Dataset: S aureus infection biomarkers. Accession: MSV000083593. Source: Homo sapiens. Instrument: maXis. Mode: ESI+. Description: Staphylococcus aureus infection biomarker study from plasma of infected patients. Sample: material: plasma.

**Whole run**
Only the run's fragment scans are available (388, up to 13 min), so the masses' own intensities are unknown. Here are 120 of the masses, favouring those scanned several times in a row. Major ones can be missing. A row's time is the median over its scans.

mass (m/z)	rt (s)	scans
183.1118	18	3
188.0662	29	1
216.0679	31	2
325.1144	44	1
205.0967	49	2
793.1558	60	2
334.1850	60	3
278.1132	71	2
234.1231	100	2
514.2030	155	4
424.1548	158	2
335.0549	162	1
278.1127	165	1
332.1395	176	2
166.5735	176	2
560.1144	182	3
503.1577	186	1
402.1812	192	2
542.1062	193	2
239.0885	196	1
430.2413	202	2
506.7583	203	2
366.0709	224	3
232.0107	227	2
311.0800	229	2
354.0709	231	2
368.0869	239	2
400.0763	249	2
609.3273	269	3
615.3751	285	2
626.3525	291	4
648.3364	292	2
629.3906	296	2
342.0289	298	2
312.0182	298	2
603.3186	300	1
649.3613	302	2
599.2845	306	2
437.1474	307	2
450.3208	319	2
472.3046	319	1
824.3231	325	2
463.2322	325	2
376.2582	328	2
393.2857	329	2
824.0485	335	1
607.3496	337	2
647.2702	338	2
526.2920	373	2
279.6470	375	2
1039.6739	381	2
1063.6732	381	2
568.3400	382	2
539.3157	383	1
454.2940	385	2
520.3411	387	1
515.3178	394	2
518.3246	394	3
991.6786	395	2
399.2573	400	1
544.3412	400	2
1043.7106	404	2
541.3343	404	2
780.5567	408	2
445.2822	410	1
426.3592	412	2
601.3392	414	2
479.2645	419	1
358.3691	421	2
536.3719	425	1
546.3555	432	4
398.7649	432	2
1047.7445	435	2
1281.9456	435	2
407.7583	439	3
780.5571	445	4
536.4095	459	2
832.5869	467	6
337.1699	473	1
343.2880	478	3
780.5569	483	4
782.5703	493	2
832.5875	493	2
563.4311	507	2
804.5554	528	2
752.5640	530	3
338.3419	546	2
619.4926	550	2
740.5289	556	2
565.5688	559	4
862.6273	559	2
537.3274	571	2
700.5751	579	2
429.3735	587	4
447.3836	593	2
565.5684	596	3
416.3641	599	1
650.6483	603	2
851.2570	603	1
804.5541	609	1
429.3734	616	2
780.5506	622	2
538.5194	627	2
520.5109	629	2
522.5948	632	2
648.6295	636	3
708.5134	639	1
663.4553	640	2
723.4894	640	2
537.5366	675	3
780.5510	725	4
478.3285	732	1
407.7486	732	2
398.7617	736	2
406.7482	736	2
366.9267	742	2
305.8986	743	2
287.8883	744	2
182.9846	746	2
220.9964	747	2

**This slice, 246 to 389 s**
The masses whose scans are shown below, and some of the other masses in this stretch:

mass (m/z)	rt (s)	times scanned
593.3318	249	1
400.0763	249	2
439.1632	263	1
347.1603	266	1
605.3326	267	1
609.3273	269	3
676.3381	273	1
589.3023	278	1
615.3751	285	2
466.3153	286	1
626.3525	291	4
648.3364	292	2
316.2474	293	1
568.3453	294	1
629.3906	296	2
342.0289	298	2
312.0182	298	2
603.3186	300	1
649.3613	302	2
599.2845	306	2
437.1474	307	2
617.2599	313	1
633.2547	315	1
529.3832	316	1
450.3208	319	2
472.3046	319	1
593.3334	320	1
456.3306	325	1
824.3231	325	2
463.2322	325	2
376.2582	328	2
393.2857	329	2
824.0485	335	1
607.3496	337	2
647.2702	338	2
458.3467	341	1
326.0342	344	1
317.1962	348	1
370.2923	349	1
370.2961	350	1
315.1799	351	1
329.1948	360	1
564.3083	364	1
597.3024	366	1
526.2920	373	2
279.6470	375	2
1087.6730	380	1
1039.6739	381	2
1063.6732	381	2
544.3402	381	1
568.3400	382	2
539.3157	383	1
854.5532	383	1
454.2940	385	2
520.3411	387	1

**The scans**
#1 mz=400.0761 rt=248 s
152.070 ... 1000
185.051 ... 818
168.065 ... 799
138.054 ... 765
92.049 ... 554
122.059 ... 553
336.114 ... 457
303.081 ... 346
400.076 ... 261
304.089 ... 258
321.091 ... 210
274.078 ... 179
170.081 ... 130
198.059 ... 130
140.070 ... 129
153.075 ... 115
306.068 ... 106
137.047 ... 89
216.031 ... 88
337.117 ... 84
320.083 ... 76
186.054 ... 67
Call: Likely COc1ccnc(CS(=O)(=O)c2nc3ccc(OC(F)F)cc3[nH]2)c1OC (C16H15F2N3O5S, [M+H]+).
Assigned peaks: 122.059 C7H8NO+; 138.054 C7H8NO2+ from *c1nccc(OC)c1OC; 140.070 C7H10NO2+ from *c1nccc(OC)c1OC; 336.114 C16H16F2N3O3+; 400.076 C16H16F2N3O5S+ precursor
Possible structures for C16H15F2N3O5S [M+H]+ (probability): COc1ccnc(CS(=O)(=O)c2nc3ccc(OC(F)F)cc3[nH]2)c1OC (80%); something else (20%)

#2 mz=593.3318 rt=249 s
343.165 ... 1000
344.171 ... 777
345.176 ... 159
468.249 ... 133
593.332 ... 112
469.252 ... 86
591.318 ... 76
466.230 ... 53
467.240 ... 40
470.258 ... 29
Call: Ion C33H45N4O6+, likely [M+H]+ of C33H44N4O6; structure open. Class: Tetrapyrroles and derivatives.
Assigned peaks: 466.230 C26H32N3O5+; 593.332 C33H45N4O6+ precursor
Possible structures for C33H44N4O6 [M+H]+ (probability): CCC1=C(C)C(=O)NC1CC1=NC(=Cc2[nH]c(CC3NC(=O)C(CC)C3C)c(C)c2CCC(=O)O)C(CCC(=O)O)=C1C (in silico) (12%); CCC=C(C)C(Cc1[nH]c(C=C2N=C(CC3NC(=O)C(C)=C3CC)C(C)=C2CCC(=O)O)c(CCC(=O)O)c1C)NC=O (4%); something else (84%)

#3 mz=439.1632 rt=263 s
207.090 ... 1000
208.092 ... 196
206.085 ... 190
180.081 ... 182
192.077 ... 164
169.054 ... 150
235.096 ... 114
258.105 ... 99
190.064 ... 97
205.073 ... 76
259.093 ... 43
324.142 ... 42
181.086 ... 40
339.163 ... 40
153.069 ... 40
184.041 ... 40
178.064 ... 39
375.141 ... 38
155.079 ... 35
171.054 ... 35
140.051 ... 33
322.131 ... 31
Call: [M+H]+ of C22H23ClN6O2; a weak lead is CC(O)CCc1nc(Cl)c(CO)n1Cc1ccc(-c2ccccc2-c2nn[nH]n2)cc1 or something close to it.
Assigned peaks: 169.054 C8H10ClN2+; 180.081 C13H10N+; 324.142 C17H18N5O2+
Possible structures for C22H23ClN6O2 [M+H]+ (probability): CC(O)CCc1nc(Cl)c(CO)n1Cc1ccc(-c2ccccc2-c2nn[nH]n2)cc1 (41%); CCCC(O)c1nc(Cl)c(CO)n1Cc1ccc(-c2ccccc2-c2nn[nH]n2)cc1 (6%); something else (53%)

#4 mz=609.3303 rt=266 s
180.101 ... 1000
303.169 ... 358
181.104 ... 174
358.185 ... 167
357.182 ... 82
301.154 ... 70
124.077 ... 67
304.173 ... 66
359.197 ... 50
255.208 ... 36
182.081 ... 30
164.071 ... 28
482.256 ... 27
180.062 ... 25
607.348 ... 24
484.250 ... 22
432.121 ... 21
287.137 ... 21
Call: Ion C33H45N4O7+, likely [M+H]+ of C33H44N4O7; structure open. Class: Tetrapyrroles and derivatives.
Assigned peaks: 124.077 C7H10NO+; 180.101 C10H14NO2+; 358.185 C17H28NO7+

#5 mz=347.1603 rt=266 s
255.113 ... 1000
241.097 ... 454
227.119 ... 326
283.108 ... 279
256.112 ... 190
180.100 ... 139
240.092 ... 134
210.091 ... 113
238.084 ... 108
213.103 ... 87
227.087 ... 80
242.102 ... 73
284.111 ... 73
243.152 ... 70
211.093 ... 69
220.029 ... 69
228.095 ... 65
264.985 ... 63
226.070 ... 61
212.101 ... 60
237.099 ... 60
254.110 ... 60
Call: Ion formula probably C18H23N2O5+.
Assigned peaks: 180.100 C10H14NO2+; 210.091 C14H12NO+; 213.103 C13H13N2O+; 226.070 C10H12NO5+; 227.119 C14H15N2O+; 238.084 C15H12NO2+; 241.097 C14H13N2O2+; 255.113 C15H15N2O2+; 283.108 C16H15N2O3+

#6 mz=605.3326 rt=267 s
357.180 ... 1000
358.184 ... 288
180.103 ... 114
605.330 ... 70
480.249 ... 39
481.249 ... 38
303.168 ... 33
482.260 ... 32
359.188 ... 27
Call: Ion C34H45N4O6+, likely [M+H]+ of C34H44N4O6; structure open. Class: Tetrapyrroles and derivatives.
Assigned peaks: 180.103 C10H14NO2+; 605.330 C34H45N4O6+ precursor
Possible structures for C34H44N4O6 [M+H]+ (probability): C=CC1=C(C)C(Cc2[nH]c(CC3N=C(CC4NC(=O)C(C)C4=CC)C(C)=C3CCC(=O)O)c(CCC(=O)OC)c2C)NC1=O (14%); something else (86%)

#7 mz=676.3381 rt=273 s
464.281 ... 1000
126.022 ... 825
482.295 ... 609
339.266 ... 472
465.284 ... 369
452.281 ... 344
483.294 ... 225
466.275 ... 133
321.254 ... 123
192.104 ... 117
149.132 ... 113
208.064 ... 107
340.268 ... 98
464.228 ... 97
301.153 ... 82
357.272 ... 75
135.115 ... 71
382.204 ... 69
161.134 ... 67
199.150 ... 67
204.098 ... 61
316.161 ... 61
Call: Ion C32H54NO12S+, likely [M+H]+ of C32H53NO12S; structure open. Class: Steroids and steroid derivatives.
Assigned peaks: 126.022 C2H8NO3S+; 135.115 C10H15+; 149.132 C11H17+; 192.104 C8H18NO2S+; 208.064 C7H14NO4S+; 316.161 C11H26NO9+; 321.254 C24H33+; 339.266 C24H35O+
Possible structures for C32H53NO12S [M+H]+ (probability): CC(CCC(=O)NCCS(=O)(=O)O)C1CCC2C3CCC4CC(OC5OC(C(=O)O)C(O)C(O)C5O)CCC4(CO)C3CCC12C (in silico) (5%); CC(CCC(=O)NCCS(=O)(=O)O)C1CCC2C3C(OC4OC(C(=O)O)C(O)C(O)C4O)CC4CC(O)CCC4(C)C3CCC12C (in silico) (4%); CC(CCC(=O)NCCS(=O)(=O)O)C1CCC2C3CC(O)C4CC(OC5OC(C(=O)O)C(O)C(O)C5O)CCC4(C)C3CCC12C (3%); something else (88%)

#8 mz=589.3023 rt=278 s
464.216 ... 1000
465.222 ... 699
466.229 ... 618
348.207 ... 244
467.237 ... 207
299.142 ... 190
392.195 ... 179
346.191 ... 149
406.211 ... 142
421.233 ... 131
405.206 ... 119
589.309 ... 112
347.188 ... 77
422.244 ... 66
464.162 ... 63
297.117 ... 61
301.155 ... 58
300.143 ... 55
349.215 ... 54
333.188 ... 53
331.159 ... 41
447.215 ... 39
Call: Ion C33H41N4O6+, likely [M+H]+ of C33H40N4O6; structure open. Class: Tetrapyrroles and derivatives.
Assigned peaks: 297.117 C12H17N4O5+; 331.159 C13H23N4O6+; 346.191 C22H24N3O+; 348.207 C22H26N3O+; 392.195 C23H26N3O3+; 405.206 C26H29O4+; 406.211 C24H28N3O3+; 466.229 C26H32N3O5+
Possible structures for C33H40N4O6 [M+H]+ (probability): CC=C1C(=CC2=NC(=Cc3[nH]c(CC4NC(=O)C(CC)=C4C)c(C)c3CCC(=O)O)C(CCC(=O)O)=C2C)NC(=O)C1C (in silico) (13%); something else (87%)

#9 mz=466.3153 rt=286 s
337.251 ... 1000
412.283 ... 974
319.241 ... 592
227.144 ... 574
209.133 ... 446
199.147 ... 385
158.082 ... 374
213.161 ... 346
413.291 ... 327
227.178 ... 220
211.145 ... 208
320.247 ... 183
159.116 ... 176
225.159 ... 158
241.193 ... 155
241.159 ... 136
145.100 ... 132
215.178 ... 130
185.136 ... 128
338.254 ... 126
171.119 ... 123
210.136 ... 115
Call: Likely glycocholic acid, CC(CCC(=O)NCC(=O)O)C1CCC2C3C(O)CC4CC(O)CCC4(C)C3CC(O)C12C (C26H43NO6, [M+H]+). This scan alone may not settle the call.
Assigned peaks: 145.100 C11H13+; 158.082 C7H12NO3+ from *C(C)CCC(=O)NCC(=O)O; 159.116 C12H15+; 199.147 C15H19+; 209.133 C16H17+; 211.145 C16H19+; 215.178 C16H23+; 227.144 C16H19O+; 227.178 C17H23+; 241.159 C17H21O+; 241.193 C18H25+; 319.241 C24H31+; 337.251 C24H33O+; 412.283 C26H38NO3+; 413.291 C23H41O6+
Possible structures for C26H43NO6 [M+H]+ (probability): glycocholic acid, CC(CCC(=O)NCC(=O)O)C1CCC2C3C(O)CC4CC(O)CCC4(C)C3CC(O)C12C (78%); something else (22%)

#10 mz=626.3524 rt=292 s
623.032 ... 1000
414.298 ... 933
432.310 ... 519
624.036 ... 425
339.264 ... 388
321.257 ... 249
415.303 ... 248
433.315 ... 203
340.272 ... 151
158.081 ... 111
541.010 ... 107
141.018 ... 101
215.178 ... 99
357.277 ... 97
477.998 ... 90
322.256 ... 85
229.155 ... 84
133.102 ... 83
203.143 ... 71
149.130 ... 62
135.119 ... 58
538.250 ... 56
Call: Ion C32H52NO11+, likely [M+H]+ of C32H51NO11; structure open. Class: Steroids and steroid derivatives.
Assigned peaks: 133.102 C10H13+; 141.018 C6H5O4+; 158.081 C7H12NO3+; 203.143 C14H19O+; 215.178 C16H23+; 321.257 C24H33+; 322.256 C16H36NO5+; 339.264 C24H35O+; 357.277 C24H37O2+; 414.298 C26H40NO3+; 432.310 C26H42NO4+
Possible structures for C32H51NO11 [M+H]+ (probability): Glycochenodeoxycholic acid 3-glucuronide, CC(CCC(=O)NCC(=O)O)C1CCC2C3C(O)CC4CC(OC5OC(C(=O)O)C(O)C(O)C5O)CCC4(C)C3CCC12C (23%); CC(CCC(=O)NCC(=O)O)C1CCC2C3CCC4CC(OC5OC(C(=O)O)C(O)C(O)C5O)CCC4(C)C3CC(O)C12C (in silico) (8%); something else (69%)

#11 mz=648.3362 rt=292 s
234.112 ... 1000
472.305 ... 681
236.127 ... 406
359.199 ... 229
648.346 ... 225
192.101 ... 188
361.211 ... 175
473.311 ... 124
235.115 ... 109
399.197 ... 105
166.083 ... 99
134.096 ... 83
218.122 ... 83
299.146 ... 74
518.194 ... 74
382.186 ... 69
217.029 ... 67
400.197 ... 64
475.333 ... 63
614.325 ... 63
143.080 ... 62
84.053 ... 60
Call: Appears at about the same time as scan 10, and the two masses fit one molecule, C32H51NO11, as [M+H]+ there and [M+Na]+ here. So this ion is probably C32H51NNaO11+.
Assigned peaks: 166.083 C7H13NNaO2+; 359.199 C16H32NaO7+; 361.211 C23H30NaO2+; 475.333 C27H48NaO5+; 518.194 C24H33NNaO10+
Possible structures for C32H51NO11 [M+Na]+ (probability): Glycochenodeoxycholic acid 3-glucuronide, CC(CCC(=O)NCC(=O)O)C1CCC2C3C(O)CC4CC(OC5OC(C(=O)O)C(O)C(O)C5O)CCC4(C)C3CCC12C (12%); CC(CCC(=O)NCC(=O)O)C1CCC2C3CCC4CC(OC5OC(C(=O)O)C(O)C(O)C5O)CCC4(C)C3CC(O)C12C (in silico) (9%); something else (79%)

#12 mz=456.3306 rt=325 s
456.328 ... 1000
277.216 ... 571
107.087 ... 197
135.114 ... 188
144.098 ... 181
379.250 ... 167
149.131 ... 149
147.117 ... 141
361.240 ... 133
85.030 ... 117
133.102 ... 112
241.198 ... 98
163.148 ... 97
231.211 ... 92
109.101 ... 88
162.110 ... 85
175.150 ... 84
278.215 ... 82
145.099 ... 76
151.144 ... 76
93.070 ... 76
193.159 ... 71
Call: Ion formula probably C25H46NO6+.
Assigned peaks: 85.030 C4H5O2+; 93.070 C7H9+; 107.087 C8H11+; 109.101 C8H13+; 133.102 C10H13+; 147.117 C11H15+; 149.131 C11H17+; 162.110 C7H16NO3+; 163.148 C12H19+; 175.150 C13H19+; 193.159 C13H21O+; 231.211 C17H27+; 277.216 C18H29O2+; 361.240 C22H33O4+; 379.250 C22H35O5+; 456.328 C25H46NO6+ precursor

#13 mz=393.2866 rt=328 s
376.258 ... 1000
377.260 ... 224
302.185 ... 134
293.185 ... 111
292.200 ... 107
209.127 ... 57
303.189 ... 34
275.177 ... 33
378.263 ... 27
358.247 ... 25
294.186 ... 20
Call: [M+NH4]+ of C21H33N3O3; best candidate, uncertain: CC(C)(C)C(=O)Nc1cc(NC(=O)C(C)(C)C)cc(NC(=O)C(C)(C)C)c1. Class: Benzene and substituted derivatives.
Assigned peaks: 209.127 C11H17N2O2+; 292.200 C16H26N3O2+; 293.185 C16H25N2O3+; 376.258 C21H34N3O3+
Possible structures for C21H33N3O3 [M+NH4]+ (probability): CC(C)(C)C(=O)Nc1cc(NC(=O)C(C)(C)C)cc(NC(=O)C(C)(C)C)c1 (67%); N-[3,5-bis(2-methylbutanoylamino)phenyl]-2-methylbutanamide, CCC(C)C(=O)Nc1cc(NC(=O)C(C)CC)cc(NC(=O)C(C)CC)c1 (5%); something else (28%)

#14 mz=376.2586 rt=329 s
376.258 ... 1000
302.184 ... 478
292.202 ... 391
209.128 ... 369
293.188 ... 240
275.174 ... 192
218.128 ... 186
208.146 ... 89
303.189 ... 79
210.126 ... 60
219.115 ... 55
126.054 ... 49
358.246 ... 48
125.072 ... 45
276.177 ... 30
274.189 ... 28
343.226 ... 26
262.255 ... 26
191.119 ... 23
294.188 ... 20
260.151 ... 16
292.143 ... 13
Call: Elutes with scan 13, and the two masses fit one molecule, C21H33N3O3, as [M+NH4]+ there and [M+H]+ here. Likely CC(C)(C)C(=O)Nc1cc(NC(=O)C(C)(C)C)cc(NC(=O)C(C)(C)C)c1 (C21H33N3O3, [M+H]+). Class: Benzene and substituted derivatives.
Assigned peaks: 125.072 C6H9N2O+; 126.054 C6H8NO2+; 191.119 C11H15N2O+; 209.128 C11H17N2O2+; 218.128 C12H16N3O+; 219.115 C12H15N2O2+; 262.255 C18H32N+; 274.189 C16H24N3O+; 275.174 C16H23N2O2+ from *c1cc(NC(=O)C(C)(C)C)cc(NC(=O)C(C)(C)C)c1; 294.188 C20H24NO+; 302.184 C17H24N3O2+; 358.246 C21H32N3O2+; 376.258 C21H34N3O3+ precursor
Possible structures for C21H33N3O3 [M+H]+ (probability): CC(C)(C)C(=O)Nc1cc(NC(=O)C(C)(C)C)cc(NC(=O)C(C)(C)C)c1 (70%); something else (30%)

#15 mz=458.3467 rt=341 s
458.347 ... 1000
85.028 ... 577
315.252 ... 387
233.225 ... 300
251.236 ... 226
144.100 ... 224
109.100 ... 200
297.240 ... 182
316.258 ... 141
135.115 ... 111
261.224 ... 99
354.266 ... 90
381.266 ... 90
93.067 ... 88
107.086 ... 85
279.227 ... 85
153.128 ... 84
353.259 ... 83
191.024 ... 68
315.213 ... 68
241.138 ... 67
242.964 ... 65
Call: Tentatively the lipid CAR 18:1;O2 (C25H47NO6, [M+H]+).
Assigned peaks: 85.028 C4H5O2+; 107.086 C8H11+; 109.100 C8H13+; 135.115 C10H15+; 144.100 C7H14NO2+; 153.128 C10H17O+; 233.225 C17H29+; 251.236 C17H31O+; 297.240 C18H33O3+; 315.213 C17H31O5+; 315.252 C18H35O4+; 354.266 C20H36NO4+; 381.266 C22H37O5+; 458.347 C25H48NO6+ precursor

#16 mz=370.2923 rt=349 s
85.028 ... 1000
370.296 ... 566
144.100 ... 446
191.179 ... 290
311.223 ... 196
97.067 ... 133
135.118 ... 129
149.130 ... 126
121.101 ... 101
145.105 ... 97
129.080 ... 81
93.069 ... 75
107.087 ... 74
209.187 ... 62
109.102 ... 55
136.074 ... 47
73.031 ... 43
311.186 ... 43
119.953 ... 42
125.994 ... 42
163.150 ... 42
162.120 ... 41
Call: Tentatively the lipid CAR 14:1 (C21H40NO4, [M]+).
Assigned peaks: 85.028 C4H5O2+; 93.069 C7H9+; 107.087 C8H11+; 109.102 C8H13+; 121.101 C9H13+; 135.118 C10H15+; 136.074 C8H10NO+; 144.100 C7H14NO2+; 191.179 C14H23+; 311.223 C18H31O4+; 370.296 C21H40NO4+ precursor

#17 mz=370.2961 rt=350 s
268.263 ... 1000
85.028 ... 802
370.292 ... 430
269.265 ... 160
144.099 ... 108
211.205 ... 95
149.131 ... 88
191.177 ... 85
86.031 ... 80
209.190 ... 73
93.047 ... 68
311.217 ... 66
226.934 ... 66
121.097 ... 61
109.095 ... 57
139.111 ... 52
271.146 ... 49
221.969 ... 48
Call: Ion formula probably C21H40NO4+. Class: Fatty Acyls. This scan alone may not settle the call.
Assigned peaks: 85.028 C4H5O2+; 139.111 C9H15O+; 149.131 C11H17+; 191.177 C14H23+; 209.190 C14H25O+; 211.205 C14H27O+; 268.263 C17H34NO+; 311.217 C18H31O4+; 370.292 C21H40NO4+ precursor

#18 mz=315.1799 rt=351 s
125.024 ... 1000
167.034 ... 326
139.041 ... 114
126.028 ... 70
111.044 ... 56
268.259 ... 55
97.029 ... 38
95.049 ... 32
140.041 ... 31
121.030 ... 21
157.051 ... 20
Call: Ion formula probably C16H27O6+.
Assigned peaks: 111.044 C6H7O2+; 125.024 C6H5O3+; 167.034 C8H7O4+

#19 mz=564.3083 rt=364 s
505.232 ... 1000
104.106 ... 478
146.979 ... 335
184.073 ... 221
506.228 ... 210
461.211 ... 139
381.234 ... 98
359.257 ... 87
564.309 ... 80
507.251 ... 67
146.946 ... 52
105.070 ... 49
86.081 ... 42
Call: Probably LPC 20:5, C28H48NO7P, as [M+Na]+.
Assigned peaks: 104.106 C5H14NO+; 105.070 C8H9+; 461.211 C23H35NaO6P+; 505.232 C25H39NaO7P+; 506.228 C24H38NNaO7P+; 507.251 C25H41NaO7P+; 564.309 C28H48NNaO7P+ precursor

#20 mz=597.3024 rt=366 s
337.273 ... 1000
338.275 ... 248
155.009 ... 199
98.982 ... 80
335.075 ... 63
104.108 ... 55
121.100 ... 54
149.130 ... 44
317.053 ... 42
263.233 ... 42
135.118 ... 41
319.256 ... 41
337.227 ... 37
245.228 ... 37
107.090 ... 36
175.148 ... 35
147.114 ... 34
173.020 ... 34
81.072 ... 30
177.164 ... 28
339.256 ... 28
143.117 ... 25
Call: Tentatively the lipid LPI 18:2 (C27H49O12P, [M+H]+).
Assigned peaks: 98.982 H4O4P+; 121.100 C9H13+; 135.118 C10H15+; 155.009 C3H8O5P+; 335.075 C9H20O11P+; 337.273 C21H37O3+

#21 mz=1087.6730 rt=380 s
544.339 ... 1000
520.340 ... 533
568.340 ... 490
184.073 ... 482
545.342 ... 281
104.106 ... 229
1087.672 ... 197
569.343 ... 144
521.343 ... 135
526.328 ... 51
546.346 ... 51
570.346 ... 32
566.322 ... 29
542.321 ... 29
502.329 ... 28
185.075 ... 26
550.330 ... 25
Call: Composition C56H101N2O14P2+; not identified further. This scan alone may not settle the call. Some main peaks are unassigned, so the spectrum may be mixed.

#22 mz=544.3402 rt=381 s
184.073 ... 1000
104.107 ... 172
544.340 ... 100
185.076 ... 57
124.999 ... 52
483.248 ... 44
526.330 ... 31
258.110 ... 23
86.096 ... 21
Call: Tentatively the lipid LPC 20:4 (C28H50NO7P, [M+H]+).
Assigned peaks: 104.107 C5H14NO+; 124.999 C2H6O4P+; 184.073 C5H15NO4P+; 544.340 C28H51NO7P+ precursor

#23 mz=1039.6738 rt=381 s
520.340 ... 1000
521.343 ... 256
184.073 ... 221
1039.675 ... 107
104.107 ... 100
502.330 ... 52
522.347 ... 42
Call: Ion formula probably C52H101N2O14P2+. This scan alone may not settle the call. Some main peaks are unassigned, so the spectrum may be mixed.

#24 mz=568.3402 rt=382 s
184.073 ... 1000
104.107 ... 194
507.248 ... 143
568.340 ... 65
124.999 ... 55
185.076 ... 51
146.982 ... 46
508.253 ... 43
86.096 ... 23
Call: Probably LPC 22:6, C30H50NO7P, as [M+H]+.
Assigned peaks: 104.107 C5H14NO+; 124.999 C2H6O4P+; 184.073 C5H15NO4P+; 568.340 C30H51NO7P+ precursor

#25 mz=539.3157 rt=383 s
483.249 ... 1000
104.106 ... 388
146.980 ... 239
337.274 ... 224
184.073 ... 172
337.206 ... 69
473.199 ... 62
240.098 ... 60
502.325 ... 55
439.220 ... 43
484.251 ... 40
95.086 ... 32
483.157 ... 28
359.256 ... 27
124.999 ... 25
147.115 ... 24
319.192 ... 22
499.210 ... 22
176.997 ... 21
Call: Ion formula probably C27H48NaO9+. This ion alone may not settle the call. Some main peaks are unassigned, so the spectrum may be mixed.

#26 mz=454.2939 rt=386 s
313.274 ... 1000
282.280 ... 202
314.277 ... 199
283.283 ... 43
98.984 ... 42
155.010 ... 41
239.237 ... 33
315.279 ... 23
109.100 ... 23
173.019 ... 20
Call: Probably LPE 16:0, C21H44NO7P, as [M+H]+.
Assigned peaks: 98.984 H4O4P+; 155.010 C3H8O5P+; 282.280 C18H36NO+; 313.274 C19H37O3+

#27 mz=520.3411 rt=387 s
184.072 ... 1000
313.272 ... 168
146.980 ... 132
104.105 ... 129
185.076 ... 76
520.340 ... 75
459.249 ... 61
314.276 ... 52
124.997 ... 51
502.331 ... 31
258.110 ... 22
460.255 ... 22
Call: Tentatively the lipid LPC 18:2 (C26H50NO7P, [M+H]+).
Assigned peaks: 104.105 C5H14NO+; 184.072 C5H15NO4P+; 313.272 C19H37O3+; 520.340 C26H51NO7P+ precursor

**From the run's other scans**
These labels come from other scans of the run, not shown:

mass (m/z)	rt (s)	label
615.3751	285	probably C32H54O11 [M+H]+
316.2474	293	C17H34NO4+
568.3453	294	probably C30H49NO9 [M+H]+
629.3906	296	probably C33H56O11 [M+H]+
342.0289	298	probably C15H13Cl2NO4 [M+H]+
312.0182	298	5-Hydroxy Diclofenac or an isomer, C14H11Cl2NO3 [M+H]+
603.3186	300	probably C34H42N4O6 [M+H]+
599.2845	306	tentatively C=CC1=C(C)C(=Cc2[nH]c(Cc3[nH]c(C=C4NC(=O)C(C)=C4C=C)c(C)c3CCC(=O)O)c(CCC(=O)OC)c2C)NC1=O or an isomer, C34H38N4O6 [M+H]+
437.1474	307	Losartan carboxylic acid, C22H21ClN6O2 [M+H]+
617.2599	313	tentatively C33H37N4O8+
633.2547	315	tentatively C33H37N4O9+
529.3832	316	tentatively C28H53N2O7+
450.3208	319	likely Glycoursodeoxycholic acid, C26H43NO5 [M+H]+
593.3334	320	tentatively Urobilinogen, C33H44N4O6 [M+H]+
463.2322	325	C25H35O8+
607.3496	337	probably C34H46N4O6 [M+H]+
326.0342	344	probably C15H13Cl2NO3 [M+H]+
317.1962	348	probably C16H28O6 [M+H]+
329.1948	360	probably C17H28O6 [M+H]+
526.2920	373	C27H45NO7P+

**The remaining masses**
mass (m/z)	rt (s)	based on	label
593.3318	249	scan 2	probably C33H44N4O6 [M+H]+
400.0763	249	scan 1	likely COc1ccnc(CS(=O)(=O)c2nc3ccc(OC(F)F)cc3[nH]2)c1OC, C16H15F2N3O5S [M+H]+
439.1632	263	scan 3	tentatively CC(O)CCc1nc(Cl)c(CO)n1Cc1ccc(-c2ccccc2-c2nn[nH]n2)cc1 or an isomer, C22H23ClN6O2 [M+H]+
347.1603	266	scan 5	tentatively C18H23N2O5+
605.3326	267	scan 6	probably C34H44N4O6 [M+H]+
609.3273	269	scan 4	probably C33H44N4O7 [M+H]+
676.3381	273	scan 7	probably C32H53NO12S [M+H]+
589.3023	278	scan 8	probably C33H40N4O6 [M+H]+
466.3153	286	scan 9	likely glycocholic acid, C26H43NO6 [M+H]+
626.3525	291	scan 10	probably C32H51NO11 [M+H]+
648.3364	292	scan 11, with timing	probably [M+Na]+ of the molecule that gives 626.3525 (C32H51NO11)
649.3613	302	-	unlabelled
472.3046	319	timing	probably [M+Na]+ of the molecule that gives 450.3208 (likely Glycoursodeoxycholic acid)
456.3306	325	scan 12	tentatively C25H46NO6+
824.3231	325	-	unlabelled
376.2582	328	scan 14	likely CC(C)(C)C(=O)Nc1cc(NC(=O)C(C)(C)C)cc(NC(=O)C(C)(C)C)c1, C21H33N3O3 [M+H]+, usually a lab contaminant
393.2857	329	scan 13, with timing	probably [M+NH4]+ of the molecule that gives 376.2582 (C21H33N3O3), usually a lab contaminant
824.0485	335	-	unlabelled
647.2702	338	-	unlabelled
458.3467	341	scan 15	tentatively CAR 18:1;O2, C25H47NO6 [M+H]+
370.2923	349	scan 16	tentatively CAR 14:1, C21H40NO4 [M]+
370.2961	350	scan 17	tentatively C21H40NO4+
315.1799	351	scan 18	tentatively C16H27O6+
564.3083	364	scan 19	likely LPC 20:5, C28H48NO7P [M+Na]+
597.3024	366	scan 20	tentatively LPI 18:2, C27H49O12P [M+H]+
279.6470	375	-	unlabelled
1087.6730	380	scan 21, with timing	probably [2M+H]+ of the molecule that gives 544.3402 (tentatively LPC 20:4)
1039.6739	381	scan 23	tentatively C52H101N2O14P2+ (the spectrum may be mixed)
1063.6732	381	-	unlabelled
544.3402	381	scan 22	tentatively LPC 20:4, C28H50NO7P [M+H]+
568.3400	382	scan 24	likely LPC 22:6, C30H50NO7P [M+H]+
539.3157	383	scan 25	tentatively C27H48NaO9+ (the spectrum may be mixed)
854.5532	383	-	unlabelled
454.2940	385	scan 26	likely LPE 16:0, C21H44NO7P [M+H]+
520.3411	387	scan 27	tentatively LPC 18:2, C26H50NO7P [M+H]+

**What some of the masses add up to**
- At 291 s, 2 masses probably come from one molecule, C32H51NO11: 626.3525 [M+H]+ and 648.3364 [M+Na]+.
- At 319 s, 2 masses probably come from one molecule, likely Glycoursodeoxycholic acid (C26H43NO5): 450.3208 [M+H]+ and 472.3046 [M+Na]+.
- At 328 s, 2 masses probably come from one molecule, likely CC(C)(C)C(=O)Nc1cc(NC(=O)C(C)(C)C)cc(NC(=O)C(C)(C)C)c1 (C21H33N3O3), usually a lab contaminant: 376.2582 [M+H]+ and 393.2857 [M+NH4]+.
- At 381 s, 2 masses probably come from one molecule, tentatively LPC 20:4 (C28H50NO7P): 544.3402 [M+H]+ and 1087.6730 [2M+H]+.